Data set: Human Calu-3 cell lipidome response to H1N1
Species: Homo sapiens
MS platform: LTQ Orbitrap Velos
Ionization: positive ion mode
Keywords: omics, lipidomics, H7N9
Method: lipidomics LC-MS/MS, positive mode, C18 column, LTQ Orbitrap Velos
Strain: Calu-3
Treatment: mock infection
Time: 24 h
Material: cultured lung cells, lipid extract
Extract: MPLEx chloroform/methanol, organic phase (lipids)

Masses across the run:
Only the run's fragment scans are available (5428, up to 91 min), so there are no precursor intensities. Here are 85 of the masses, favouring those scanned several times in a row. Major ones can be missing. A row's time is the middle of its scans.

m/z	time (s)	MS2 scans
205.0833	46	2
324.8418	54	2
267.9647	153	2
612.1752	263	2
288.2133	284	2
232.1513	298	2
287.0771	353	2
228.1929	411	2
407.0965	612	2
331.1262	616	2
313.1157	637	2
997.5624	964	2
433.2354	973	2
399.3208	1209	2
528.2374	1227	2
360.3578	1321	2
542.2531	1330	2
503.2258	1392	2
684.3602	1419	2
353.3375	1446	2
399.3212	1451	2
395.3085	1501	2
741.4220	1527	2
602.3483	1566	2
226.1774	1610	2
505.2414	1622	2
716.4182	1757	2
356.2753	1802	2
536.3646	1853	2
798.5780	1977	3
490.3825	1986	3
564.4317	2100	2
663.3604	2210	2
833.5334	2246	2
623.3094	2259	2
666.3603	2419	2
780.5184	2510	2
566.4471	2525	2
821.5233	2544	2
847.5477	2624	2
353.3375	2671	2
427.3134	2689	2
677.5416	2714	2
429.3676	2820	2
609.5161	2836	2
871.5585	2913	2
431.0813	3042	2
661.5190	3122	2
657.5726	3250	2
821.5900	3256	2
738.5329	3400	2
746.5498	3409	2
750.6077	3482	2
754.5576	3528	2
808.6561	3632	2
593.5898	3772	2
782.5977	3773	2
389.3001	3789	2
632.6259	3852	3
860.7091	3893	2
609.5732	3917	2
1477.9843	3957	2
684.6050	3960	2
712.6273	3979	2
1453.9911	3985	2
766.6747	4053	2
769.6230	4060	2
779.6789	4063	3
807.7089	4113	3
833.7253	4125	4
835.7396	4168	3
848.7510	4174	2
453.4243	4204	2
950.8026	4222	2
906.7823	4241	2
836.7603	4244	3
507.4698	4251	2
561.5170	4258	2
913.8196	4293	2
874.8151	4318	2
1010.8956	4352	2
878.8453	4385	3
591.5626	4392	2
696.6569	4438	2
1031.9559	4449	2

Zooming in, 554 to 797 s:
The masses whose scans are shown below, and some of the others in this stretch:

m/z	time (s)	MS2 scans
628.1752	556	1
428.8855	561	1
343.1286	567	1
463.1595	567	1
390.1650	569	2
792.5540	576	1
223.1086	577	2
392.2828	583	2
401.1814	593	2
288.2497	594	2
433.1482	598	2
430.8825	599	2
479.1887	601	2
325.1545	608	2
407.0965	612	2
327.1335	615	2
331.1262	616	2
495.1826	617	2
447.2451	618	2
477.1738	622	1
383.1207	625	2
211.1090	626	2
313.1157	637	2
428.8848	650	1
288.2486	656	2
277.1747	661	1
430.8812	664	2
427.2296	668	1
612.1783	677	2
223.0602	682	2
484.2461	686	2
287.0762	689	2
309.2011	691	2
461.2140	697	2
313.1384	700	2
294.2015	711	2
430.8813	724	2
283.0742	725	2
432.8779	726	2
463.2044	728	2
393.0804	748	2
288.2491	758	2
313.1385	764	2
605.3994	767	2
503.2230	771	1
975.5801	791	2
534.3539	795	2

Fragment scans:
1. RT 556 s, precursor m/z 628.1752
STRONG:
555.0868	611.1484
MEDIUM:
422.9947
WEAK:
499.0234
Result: Losses from the precursor: NH3 to 611.1484. Tentative formulas, best first: C33H30N3O8S+ 0.24; C29H30N3O13+ 0.20. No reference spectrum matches.

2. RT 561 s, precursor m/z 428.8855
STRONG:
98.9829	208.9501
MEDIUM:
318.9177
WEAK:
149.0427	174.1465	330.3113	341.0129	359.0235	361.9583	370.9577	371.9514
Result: Reads as inorganic or metal-containing ion.

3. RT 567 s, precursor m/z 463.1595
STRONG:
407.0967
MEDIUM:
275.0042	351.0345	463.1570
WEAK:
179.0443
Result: Losses from the precursor: C4H8 to 407.0967. Tentative formulas, best first: C22H24N4NaO6+ 0.10. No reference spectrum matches.

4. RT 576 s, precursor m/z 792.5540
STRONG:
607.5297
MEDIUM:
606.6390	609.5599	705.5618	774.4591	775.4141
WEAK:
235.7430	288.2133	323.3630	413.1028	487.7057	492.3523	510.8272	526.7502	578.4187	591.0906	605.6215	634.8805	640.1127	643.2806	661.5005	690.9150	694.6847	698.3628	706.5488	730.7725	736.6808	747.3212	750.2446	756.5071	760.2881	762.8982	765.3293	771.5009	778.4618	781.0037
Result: Best ion formula, uncertain: C45H79NO8P+.
Annotated peaks:
- 705.5618 C43H78O5P+ (C2HNO3 lost)
- 609.5599 C42H73O2+
- 607.5297 C38H71O5+

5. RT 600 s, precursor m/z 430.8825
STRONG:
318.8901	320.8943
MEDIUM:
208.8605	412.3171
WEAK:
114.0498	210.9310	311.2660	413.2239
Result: Reads as inorganic or metal-containing ion. This scan alone may not settle the call.

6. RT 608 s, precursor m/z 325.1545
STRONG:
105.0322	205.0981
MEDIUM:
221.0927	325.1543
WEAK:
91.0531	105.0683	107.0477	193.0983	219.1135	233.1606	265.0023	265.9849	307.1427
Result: Best ion formula, uncertain: C19H21N2O3+. This scan alone may not settle the call.

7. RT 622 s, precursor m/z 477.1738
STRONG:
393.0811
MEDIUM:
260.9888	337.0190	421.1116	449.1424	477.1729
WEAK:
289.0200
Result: Losses from the precursor: C2H4 to 449.1424, C4H8 to 421.1116. Tentative formulas, best first: C24H29O10+ 0.30. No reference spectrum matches.

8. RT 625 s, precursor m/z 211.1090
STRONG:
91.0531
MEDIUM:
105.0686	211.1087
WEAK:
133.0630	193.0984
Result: Best ion formula, uncertain: C8H20O4P+. This scan alone may not settle the call.

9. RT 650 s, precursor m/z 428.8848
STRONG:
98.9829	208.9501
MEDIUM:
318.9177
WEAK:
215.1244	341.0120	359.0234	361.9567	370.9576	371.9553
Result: Reads as inorganic or metal-containing ion.

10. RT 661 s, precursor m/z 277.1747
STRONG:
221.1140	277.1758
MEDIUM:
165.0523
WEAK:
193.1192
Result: Tentative formulas, best first: C12H25N2O5+ 0.14. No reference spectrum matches.

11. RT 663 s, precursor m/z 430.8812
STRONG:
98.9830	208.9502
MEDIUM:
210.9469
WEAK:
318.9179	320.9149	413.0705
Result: Reads as inorganic or metal-containing ion.

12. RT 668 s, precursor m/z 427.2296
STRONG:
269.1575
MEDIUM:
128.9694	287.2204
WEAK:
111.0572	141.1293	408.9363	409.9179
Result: Best ion formula, uncertain: C20H36NaO8+. This scan alone may not settle the call.

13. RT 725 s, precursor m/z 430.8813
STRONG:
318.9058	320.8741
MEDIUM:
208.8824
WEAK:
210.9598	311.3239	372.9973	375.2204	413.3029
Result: Reads as inorganic or metal-containing ion. This scan alone may not settle the call.

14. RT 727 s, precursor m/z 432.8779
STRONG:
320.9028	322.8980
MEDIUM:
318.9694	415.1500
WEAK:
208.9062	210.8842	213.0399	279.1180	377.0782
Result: Reads as inorganic or metal-containing ion.

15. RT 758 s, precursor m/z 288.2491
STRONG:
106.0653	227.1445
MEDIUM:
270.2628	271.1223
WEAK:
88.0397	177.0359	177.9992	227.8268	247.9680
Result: Low-mass fragments fit 88.0397 C3H6NO2+. No confident formula. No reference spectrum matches.

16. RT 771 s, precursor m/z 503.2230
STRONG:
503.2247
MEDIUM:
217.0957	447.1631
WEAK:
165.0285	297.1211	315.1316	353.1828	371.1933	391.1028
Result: Tentative formulas, best first: C22H35N2O11+ 0.21. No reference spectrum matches.

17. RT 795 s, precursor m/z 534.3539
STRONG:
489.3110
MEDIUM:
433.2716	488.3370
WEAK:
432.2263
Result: Tentative formulas, best first: C29H48N3O6+ 0.16. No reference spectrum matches.

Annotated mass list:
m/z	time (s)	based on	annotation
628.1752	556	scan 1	unassigned
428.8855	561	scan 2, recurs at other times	probably an inorganic or metal-containing ion (perhaps background, or a peak's tail)
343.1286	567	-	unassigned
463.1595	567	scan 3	unassigned
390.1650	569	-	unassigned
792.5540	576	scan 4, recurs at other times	tentatively C45H79NO8P+ (perhaps background, or a peak's tail)
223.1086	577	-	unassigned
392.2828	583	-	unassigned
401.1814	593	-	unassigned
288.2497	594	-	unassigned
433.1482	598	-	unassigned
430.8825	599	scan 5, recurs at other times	probably an inorganic or metal-containing ion (perhaps background, or a peak's tail)
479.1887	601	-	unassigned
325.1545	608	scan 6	tentatively C19H21N2O3+
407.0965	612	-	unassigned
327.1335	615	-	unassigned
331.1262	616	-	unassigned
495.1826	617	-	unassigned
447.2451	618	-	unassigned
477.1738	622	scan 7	unassigned
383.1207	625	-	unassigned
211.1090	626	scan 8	tentatively C8H20O4P+
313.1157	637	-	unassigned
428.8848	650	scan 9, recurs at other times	probably an inorganic or metal-containing ion (perhaps background, or a peak's tail)
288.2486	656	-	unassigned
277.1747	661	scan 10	unassigned
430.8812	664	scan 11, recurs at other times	probably an inorganic or metal-containing ion (perhaps background, or a peak's tail)
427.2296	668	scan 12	tentatively C20H36NaO8+
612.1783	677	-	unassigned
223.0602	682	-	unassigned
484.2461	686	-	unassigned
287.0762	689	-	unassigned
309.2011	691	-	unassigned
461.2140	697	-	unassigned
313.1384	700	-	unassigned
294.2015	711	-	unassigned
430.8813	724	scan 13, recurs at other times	probably an inorganic or metal-containing ion (perhaps background, or a peak's tail)
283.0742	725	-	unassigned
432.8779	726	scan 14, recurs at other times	probably an inorganic or metal-containing ion (perhaps background, or a peak's tail)
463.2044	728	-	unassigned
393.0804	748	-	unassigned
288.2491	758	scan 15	unassigned
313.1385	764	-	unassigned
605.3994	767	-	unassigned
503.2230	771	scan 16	unassigned
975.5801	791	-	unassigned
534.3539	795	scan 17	unassigned